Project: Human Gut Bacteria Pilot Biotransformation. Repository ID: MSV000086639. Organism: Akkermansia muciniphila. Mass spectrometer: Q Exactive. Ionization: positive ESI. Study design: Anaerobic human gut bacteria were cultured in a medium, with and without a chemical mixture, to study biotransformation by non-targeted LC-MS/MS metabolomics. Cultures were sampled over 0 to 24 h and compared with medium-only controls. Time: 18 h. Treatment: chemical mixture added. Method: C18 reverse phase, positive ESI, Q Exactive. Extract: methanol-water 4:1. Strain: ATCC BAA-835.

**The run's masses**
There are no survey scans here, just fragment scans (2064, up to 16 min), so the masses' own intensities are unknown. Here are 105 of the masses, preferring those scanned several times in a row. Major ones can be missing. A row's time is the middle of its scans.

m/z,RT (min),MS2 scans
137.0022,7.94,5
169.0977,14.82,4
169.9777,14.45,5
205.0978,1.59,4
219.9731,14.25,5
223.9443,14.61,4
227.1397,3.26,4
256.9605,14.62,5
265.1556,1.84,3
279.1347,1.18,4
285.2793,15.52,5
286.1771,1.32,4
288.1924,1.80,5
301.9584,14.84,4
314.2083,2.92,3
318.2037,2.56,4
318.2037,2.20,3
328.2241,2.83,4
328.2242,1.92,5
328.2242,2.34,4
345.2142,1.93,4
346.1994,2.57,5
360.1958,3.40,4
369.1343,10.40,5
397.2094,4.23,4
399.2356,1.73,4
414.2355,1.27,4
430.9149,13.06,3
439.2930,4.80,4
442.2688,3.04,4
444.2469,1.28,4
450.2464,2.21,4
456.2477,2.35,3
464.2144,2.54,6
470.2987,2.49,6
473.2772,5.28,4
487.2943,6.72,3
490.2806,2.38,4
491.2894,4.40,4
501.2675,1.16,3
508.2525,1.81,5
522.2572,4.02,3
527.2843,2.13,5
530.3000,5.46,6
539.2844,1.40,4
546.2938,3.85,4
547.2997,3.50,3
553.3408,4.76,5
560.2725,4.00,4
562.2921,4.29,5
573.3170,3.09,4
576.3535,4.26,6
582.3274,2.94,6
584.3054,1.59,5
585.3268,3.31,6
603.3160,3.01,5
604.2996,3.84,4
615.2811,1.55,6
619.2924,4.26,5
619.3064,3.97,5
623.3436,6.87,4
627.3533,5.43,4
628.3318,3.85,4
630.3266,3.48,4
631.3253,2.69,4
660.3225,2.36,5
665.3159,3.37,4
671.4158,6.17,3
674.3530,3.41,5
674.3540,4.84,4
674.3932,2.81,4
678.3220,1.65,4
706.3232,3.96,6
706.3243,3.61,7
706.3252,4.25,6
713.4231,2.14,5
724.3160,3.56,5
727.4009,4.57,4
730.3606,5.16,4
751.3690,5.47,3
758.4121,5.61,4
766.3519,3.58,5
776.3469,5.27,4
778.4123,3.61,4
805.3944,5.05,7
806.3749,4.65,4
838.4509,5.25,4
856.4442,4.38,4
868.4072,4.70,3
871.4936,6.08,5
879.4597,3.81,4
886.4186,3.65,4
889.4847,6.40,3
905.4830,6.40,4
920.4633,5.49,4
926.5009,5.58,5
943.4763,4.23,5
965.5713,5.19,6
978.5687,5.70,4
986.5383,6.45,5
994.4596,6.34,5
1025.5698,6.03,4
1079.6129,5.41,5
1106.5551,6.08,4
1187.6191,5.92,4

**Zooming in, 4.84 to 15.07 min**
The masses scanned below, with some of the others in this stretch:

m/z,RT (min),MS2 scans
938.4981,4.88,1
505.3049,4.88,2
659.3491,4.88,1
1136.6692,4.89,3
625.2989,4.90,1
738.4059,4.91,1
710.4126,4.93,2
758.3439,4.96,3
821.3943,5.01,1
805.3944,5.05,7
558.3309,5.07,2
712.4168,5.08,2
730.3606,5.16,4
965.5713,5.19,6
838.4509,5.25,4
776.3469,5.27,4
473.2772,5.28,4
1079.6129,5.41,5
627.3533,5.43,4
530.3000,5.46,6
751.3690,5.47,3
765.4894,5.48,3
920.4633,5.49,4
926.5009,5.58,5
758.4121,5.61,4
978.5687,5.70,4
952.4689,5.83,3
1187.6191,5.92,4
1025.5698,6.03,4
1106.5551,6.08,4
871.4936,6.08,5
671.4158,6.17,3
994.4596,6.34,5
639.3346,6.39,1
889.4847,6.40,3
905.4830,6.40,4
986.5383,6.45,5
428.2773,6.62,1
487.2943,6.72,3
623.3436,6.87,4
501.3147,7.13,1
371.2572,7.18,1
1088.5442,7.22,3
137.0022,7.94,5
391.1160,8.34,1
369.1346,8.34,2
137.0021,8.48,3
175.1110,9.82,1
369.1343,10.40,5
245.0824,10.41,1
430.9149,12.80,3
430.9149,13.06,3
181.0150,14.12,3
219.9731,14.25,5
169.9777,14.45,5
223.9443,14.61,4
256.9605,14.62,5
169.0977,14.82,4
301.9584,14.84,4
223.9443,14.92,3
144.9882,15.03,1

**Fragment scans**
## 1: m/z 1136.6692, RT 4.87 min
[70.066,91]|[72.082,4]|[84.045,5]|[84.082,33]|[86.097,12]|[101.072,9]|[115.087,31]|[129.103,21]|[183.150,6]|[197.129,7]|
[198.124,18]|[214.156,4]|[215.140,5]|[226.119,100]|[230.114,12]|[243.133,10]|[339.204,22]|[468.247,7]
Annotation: Small ions: 129.103 C6H13N2O+, 115.087 C5H11N2O+, 101.072 C4H9N2O+, 86.097 C5H12N+, 84.082 C5H10N+, 84.045 C4H6NO+. Often a marker: 84.082 (lysine or pipecolate immonium); isomers are possible.

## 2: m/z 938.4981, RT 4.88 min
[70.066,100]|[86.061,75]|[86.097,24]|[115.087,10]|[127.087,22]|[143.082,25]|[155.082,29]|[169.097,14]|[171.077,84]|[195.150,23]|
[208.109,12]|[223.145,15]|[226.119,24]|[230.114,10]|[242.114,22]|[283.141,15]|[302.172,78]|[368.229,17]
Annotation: Small ions: 171.077 C7H11N2O3+, 155.082 C7H11N2O2+, 143.082 C6H11N2O2+, 127.087 C6H11N2O+, 115.087 C5H11N2O+, 86.097 C5H12N+, 86.061 C4H8NO+. Often a marker: 86.097 (leucine or isoleucine immonium); isomers are possible.

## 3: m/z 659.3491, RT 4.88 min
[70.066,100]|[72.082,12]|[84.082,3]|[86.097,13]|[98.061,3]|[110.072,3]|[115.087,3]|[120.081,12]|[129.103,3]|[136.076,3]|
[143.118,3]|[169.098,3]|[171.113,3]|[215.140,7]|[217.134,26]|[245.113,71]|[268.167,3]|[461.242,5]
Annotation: Small ions: 120.081 C8H10N+, 86.097 C5H12N+.

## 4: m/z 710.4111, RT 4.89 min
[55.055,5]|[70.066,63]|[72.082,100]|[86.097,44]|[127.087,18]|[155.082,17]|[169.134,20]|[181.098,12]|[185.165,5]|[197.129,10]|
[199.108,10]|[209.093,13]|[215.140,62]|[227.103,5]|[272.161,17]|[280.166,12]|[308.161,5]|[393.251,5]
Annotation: [M+H]+ of C33H55N7O10; probably CC(C)CC(NC(=O)C(NC(=O)C1CCCN1C(=O)C(N)CCC(=O)O)C(C)C)C(=O)NCC(=O)N1CCCC1C(=O)NC(C(=O)O)C(C)C or a near isomer.
Peak formulas, by exact mass: 308.161 C15H22N3O4+; 280.166 C14H22N3O3+; 272.161 C12H22N3O4+; 227.103 C10H15N2O4+; 215.140 C10H19N2O3+; 209.093 C10H13N2O3+; 199.108 C9H15N2O3+; 197.129 C10H17N2O2+; 185.165 C10H21N2O+; 181.098 C9H13N2O2+; 169.134 C9H17N2O+; 155.082 C7H11N2O2+; 127.087 C6H11N2O+; 86.097 C5H12N+; 72.082 C4H10N+; 70.066 C4H8N+; 55.055 C4H7+

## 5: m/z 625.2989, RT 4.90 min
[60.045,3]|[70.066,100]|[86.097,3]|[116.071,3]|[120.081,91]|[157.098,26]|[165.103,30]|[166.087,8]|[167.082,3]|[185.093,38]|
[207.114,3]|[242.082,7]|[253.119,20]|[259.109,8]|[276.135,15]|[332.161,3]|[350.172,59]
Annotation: [M+H]+ of C31H40N6O8; a weak lead is NC(=O)CCC(NC(=O)C(N)Cc1ccccc1)C(=O)N1CCCC1C(=O)NC(CO)C(=O)NC(Cc1ccccc1)C(=O)O or something close to it. Class: Carboxylic acids and derivatives.
Peak formulas, by exact mass: 350.172 C17H24N3O5+; 276.135 C14H18N3O3+; 259.109 C14H15N2O3+; 253.119 C12H17N2O4+; 242.082 C14H12NO3+; 185.093 C8H13N2O3+; 166.087 C9H12NO2+; 165.103 C9H13N2O+; 157.098 C7H13N2O2+; 120.081 C8H10N+; 70.066 C4H8N+

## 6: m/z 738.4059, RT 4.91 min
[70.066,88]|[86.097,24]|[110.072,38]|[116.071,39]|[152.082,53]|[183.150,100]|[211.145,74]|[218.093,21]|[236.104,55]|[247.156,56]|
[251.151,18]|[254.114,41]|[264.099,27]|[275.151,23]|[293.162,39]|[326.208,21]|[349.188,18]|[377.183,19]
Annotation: Ion C34H56N7O11+, likely [M+H]+ of C34H55N7O11; structure open.
Candidates for C34H55N7O11 [M+H]+, with the chance of each: CC(C)CC(NC(=O)C1CCCN1C(=O)C(CC(C)C)NC(=O)C(Cc1cnc[nH]1)NCC(=O)C(O)C(O)C(O)CO)C(=O)N1CCCC1C(=O)O (in silico) (0.13); none of these (0.87)
Peak formulas, by exact mass: 326.208 C16H28N3O4+; 264.099 C12H14N3O4+; 254.114 C11H16N3O4+; 251.151 C12H19N4O2+; 247.156 C13H19N4O+; 236.104 C11H14N3O3+; 218.093 C11H12N3O2+; 211.145 C11H19N2O2+; 183.150 C10H19N2O+; 152.082 C7H10N3O+; 116.071 C5H10NO2+; 110.072 C5H8N3+; 86.097 C5H12N+; 70.066 C4H8N+

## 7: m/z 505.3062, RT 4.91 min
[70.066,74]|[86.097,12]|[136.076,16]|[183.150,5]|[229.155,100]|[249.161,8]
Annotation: [M+H]+ of C26H40N4O6; a weak lead is CCC(C)C(NC(=O)C1CCCN1C(=O)C(NC(=O)C(N)Cc1ccc(O)cc1)C(C)CC)C(=O)O or something close to it.
Peak formulas, by exact mass: 249.161 C14H21N2O2+; 229.155 C11H21N2O3+; 183.150 C10H19N2O+; 136.076 C8H10NO+; 86.097 C5H12N+; 70.066 C4H8N+

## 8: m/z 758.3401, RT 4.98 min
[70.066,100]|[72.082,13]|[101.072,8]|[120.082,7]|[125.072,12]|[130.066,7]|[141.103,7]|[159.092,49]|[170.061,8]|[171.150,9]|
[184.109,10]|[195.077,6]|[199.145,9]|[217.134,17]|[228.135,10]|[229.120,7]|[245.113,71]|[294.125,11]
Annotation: Small ions: 171.150 C9H19N2O+, 159.092 C10H11N2+, 141.103 C7H13N2O+, 130.066 C9H8N+, 125.072 C6H9N2O+, 120.082 C8H10N+, 101.072 C4H9N2O+. Often a marker: 159.092 (tryptophan immonium); isomers are possible.

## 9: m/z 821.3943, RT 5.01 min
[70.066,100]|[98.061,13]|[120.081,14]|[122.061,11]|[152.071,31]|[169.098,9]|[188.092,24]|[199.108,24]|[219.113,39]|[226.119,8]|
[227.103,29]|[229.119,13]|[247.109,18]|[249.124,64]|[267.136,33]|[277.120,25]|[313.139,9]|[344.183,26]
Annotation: Small ions: 169.098 C8H13N2O2+, 152.071 C8H10NO2+, 122.061 C7H8NO+, 120.081 C8H10N+, 98.061 C5H8NO+.

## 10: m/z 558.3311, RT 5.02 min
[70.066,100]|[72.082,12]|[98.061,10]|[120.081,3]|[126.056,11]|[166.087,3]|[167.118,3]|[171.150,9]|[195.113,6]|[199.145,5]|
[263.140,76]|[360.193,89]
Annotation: [M+H]+ of C29H43N5O6; probably CC(C)C(N)C(=O)NC(C(=O)N1CCCC1C(=O)N1CCCC1C(=O)NC(Cc1ccccc1)C(=O)O)C(C)C or a near isomer. Class: Polypeptides.
Peak formulas, by exact mass: 360.193 C19H26N3O4+; 263.140 C14H19N2O3+; 199.145 C10H19N2O2+; 195.113 C10H15N2O2+; 171.150 C9H19N2O+; 126.056 C6H8NO2+; 98.061 C5H8NO+; 72.082 C4H10N+; 70.066 C4H8N+

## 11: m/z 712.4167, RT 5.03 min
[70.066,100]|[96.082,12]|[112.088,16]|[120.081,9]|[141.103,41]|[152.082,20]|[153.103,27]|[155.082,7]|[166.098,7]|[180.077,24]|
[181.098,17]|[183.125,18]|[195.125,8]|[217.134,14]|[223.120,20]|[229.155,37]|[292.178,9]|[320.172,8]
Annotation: [M+H]+ of C33H55N7O10; a weak lead is CC(C)CC(NC(=O)C(NC(=O)C1CCCN1C(=O)C(N)CCC(=O)O)C(C)C)C(=O)NCC(=O)N1CCCC1C(=O)NC(C(=O)O)C(C)C or something close to it. What was isolated is the M+2 isotope of that ion.

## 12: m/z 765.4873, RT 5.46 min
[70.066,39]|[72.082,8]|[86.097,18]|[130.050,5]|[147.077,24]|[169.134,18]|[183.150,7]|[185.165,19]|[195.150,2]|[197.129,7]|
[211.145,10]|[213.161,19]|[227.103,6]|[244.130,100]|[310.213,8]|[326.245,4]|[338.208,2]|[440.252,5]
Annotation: Ion C37H65N8O9+, likely [M+H]+ of C37H64N8O9; structure open.
Peak formulas, by exact mass: 440.252 C20H34N5O6+; 310.213 C16H28N3O3+; 244.130 C10H18N3O4+; 227.103 C10H15N2O4+; 213.161 C11H21N2O2+; 211.145 C11H19N2O2+; 197.129 C10H17N2O2+; 185.165 C10H21N2O+; 183.150 C10H19N2O+; 169.134 C9H17N2O+; 147.077 C5H11N2O3+; 130.050 C5H8NO3+; 86.097 C5H12N+; 72.082 C4H10N+; 70.066 C4H8N+

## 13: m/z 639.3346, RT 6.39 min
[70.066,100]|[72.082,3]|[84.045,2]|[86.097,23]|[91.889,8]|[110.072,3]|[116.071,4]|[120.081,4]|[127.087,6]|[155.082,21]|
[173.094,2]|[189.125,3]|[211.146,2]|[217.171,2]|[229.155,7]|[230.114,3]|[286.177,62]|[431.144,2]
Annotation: Small ions: 155.082 C7H11N2O2+, 127.087 C6H11N2O+, 86.097 C5H12N+. Often a marker: 86.097 (leucine or isoleucine immonium); isomers are possible.

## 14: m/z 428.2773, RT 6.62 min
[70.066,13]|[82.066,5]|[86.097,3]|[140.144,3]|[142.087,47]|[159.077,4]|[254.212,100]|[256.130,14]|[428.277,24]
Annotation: Ranked ion formulas (unconfirmed): C21H38N3O6+ 0.66. The first would be C21H37N3O6 as [M+H]+. If C21H38N3O6+: fragment formulas: 256.130 C11H18N3O4+, 254.212 C15H28NO2+, 159.077 C6H11N2O3+, 142.087 C7H12NO2+, 82.066 C5H8N+, 70.066 C4H8N+.

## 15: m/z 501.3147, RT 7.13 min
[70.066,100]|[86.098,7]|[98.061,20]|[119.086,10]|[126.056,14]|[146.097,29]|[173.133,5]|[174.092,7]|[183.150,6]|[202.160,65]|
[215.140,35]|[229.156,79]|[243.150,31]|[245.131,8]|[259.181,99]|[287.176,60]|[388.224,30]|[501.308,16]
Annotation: Small ions: 173.133 C13H17+, 146.097 C10H12N+, 126.056 C6H8NO2+, 119.086 C9H11+, 98.061 C5H8NO+.

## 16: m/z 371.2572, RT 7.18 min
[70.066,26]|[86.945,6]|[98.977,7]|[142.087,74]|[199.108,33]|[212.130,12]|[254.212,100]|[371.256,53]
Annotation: Small ions: 142.087 C7H12NO2+, 70.066 C4H8N+. Often a marker: 70.066 (proline immonium); isomers are possible.

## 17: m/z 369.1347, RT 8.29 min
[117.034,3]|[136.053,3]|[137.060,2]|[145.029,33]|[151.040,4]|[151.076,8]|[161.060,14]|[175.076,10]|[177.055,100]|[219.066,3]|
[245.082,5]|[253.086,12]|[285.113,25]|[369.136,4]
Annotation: Level 2: curcumin | C21H20O6 | [M+H]+ | COc1cc(C=CC(=O)CC(=O)C=Cc2ccc(O)c(OC)c2)ccc1O Alternative with the same formula: COc1cc(C=CC(=O)C=C(O)C=Cc2ccc(O)c(OC)c2)ccc1O. Class: Phenylpropanoids and polyketides > Diarylheptanoids.
Peak formulas, by exact mass: 369.136 precursor; 285.113 C17H17O4+ (C4H4O2 lost); 253.086 C16H13O3+; 245.082 C14H13O4+; 219.066 C12H11O4+; 177.055 C10H9O3+; 175.076 C11H11O2+; 161.060 C10H9O2+; 151.076 C9H11O2+; 151.040 C8H7O3+; 145.029 C9H5O2+; 137.060 C8H9O2+; 117.034 C8H5O+

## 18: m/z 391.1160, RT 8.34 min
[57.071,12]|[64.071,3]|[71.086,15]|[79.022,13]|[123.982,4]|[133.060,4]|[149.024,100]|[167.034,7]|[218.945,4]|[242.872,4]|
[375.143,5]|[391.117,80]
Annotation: Appears at about the same time as scan 17, and together they fit one molecule, C21H20O6, as [M+H]+ there and [M+Na]+ here. The ion is then C21H20NaO6+.
Candidates for C21H20O6 [M+Na]+, with the chance of each: curcumin, COc1cc(C=CC(=O)CC(=O)C=Cc2ccc(O)c(OC)c2)ccc1O (0.18); none of these (0.82)
Peak formulas, by exact mass: 391.117 precursor; 167.034 C8H7O4+; 149.024 C8H5O3+; 71.086 C5H11+; 57.071 C4H9+

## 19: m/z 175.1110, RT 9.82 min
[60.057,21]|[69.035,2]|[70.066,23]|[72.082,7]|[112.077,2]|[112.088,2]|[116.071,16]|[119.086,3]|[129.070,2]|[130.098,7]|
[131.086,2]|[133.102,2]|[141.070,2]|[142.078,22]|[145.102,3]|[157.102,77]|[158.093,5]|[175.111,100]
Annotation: Neutral losses: H2O to 157.102. Small ions: 157.102 C12H13+.

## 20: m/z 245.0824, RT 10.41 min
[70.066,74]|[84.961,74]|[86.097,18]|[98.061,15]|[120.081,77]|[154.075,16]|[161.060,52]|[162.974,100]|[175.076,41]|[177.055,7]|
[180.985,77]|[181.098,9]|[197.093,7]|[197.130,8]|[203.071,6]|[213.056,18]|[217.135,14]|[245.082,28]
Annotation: Neutral losses: CH4O to 213.056.

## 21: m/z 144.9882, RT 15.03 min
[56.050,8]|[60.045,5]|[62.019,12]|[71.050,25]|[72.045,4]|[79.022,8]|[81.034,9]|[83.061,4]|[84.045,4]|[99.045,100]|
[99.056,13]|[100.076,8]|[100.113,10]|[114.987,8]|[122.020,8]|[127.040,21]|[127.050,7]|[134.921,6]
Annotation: No confident match or formula.

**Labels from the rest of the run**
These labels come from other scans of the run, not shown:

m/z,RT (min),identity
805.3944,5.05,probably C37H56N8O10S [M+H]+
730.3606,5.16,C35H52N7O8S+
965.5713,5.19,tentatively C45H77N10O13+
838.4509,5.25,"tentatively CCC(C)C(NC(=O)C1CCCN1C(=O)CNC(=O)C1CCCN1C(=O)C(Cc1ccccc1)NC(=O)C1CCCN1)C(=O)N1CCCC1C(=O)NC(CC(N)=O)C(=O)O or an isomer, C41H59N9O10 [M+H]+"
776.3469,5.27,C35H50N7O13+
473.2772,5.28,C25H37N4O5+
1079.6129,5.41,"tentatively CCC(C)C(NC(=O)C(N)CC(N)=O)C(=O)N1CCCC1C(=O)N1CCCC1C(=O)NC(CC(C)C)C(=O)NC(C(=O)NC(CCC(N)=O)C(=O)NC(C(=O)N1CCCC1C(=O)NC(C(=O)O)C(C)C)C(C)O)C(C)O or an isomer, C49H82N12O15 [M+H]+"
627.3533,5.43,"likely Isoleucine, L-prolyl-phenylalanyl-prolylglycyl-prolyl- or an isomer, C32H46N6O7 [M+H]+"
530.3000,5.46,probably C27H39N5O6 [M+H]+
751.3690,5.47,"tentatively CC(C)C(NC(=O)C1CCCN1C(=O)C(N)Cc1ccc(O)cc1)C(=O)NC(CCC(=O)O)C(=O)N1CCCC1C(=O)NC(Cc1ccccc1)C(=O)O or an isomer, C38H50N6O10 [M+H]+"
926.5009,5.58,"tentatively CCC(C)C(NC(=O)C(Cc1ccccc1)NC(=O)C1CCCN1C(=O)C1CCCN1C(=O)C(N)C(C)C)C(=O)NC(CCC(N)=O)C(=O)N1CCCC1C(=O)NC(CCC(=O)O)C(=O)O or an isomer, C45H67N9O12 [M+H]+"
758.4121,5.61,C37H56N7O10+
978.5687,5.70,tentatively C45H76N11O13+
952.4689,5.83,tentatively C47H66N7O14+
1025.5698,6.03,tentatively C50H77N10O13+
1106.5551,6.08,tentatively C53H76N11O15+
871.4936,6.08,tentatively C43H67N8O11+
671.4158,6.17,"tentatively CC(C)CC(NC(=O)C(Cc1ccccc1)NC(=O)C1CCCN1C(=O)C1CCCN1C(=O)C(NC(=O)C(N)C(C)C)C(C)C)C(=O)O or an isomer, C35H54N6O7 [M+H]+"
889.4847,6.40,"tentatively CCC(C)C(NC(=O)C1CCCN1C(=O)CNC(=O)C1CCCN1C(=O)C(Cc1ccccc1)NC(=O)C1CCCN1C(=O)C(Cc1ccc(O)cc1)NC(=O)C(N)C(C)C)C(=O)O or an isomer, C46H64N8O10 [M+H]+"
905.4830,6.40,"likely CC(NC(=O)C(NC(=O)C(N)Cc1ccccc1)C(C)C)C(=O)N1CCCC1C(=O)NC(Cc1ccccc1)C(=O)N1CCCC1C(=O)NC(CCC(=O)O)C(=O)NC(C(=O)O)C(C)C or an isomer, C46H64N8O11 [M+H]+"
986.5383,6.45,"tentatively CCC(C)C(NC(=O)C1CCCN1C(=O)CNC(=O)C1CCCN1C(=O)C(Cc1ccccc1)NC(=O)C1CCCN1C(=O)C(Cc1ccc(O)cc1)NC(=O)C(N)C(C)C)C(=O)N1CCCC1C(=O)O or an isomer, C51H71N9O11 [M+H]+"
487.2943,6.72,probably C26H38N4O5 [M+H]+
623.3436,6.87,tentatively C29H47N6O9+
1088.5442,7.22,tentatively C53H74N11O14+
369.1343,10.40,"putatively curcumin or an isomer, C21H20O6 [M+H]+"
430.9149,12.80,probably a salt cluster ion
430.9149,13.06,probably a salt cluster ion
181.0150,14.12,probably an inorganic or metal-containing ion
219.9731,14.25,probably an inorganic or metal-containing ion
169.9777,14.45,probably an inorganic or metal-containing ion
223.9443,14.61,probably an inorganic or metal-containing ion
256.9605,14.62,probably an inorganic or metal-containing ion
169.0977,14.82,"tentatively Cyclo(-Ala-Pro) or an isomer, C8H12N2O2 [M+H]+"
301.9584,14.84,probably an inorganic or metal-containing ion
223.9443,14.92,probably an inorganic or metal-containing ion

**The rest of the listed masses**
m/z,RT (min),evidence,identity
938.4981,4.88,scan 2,unknown
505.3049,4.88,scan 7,"tentatively CCC(C)C(NC(=O)C1CCCN1C(=O)C(NC(=O)C(N)Cc1ccc(O)cc1)C(C)CC)C(=O)O or an isomer, C26H40N4O6 [M+H]+"
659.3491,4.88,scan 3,unknown
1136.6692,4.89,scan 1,unknown
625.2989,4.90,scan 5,"tentatively NC(=O)CCC(NC(=O)C(N)Cc1ccccc1)C(=O)N1CCCC1C(=O)NC(CO)C(=O)NC(Cc1ccccc1)C(=O)O or an isomer, C31H40N6O8 [M+H]+"
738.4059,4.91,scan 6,probably C34H55N7O11 [M+H]+
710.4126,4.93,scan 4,"likely CC(C)CC(NC(=O)C(NC(=O)C1CCCN1C(=O)C(N)CCC(=O)O)C(C)C)C(=O)NCC(=O)N1CCCC1C(=O)NC(C(=O)O)C(C)C or an isomer, C33H55N7O10 [M+H]+"
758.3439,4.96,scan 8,unknown
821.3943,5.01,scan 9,unknown
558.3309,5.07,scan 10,"likely CC(C)C(N)C(=O)NC(C(=O)N1CCCC1C(=O)N1CCCC1C(=O)NC(Cc1ccccc1)C(=O)O)C(C)C or an isomer, C29H43N5O6 [M+H]+"
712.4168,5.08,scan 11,perhaps an isotope peak of C33H56N7O10+
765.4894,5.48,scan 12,probably C37H64N8O9 [M+H]+
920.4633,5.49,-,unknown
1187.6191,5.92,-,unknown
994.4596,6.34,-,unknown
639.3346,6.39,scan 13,unknown
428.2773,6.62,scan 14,unknown
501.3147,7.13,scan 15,unknown
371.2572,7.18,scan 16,unknown
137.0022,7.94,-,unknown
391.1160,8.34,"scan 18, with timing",probably [M+Na]+ of the molecule that gives 369.1346 (putatively curcumin or an isomer)
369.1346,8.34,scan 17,"putatively curcumin or an isomer, C21H20O6 [M+H]+"
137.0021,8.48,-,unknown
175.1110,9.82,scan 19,unknown
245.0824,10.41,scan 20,unknown
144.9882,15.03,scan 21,unknown

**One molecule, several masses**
- At 8.34 min, 2 masses probably come from one molecule, putatively curcumin or an isomer (C21H20O6): 369.1346 [M+H]+ and 391.1160 [M+Na]+.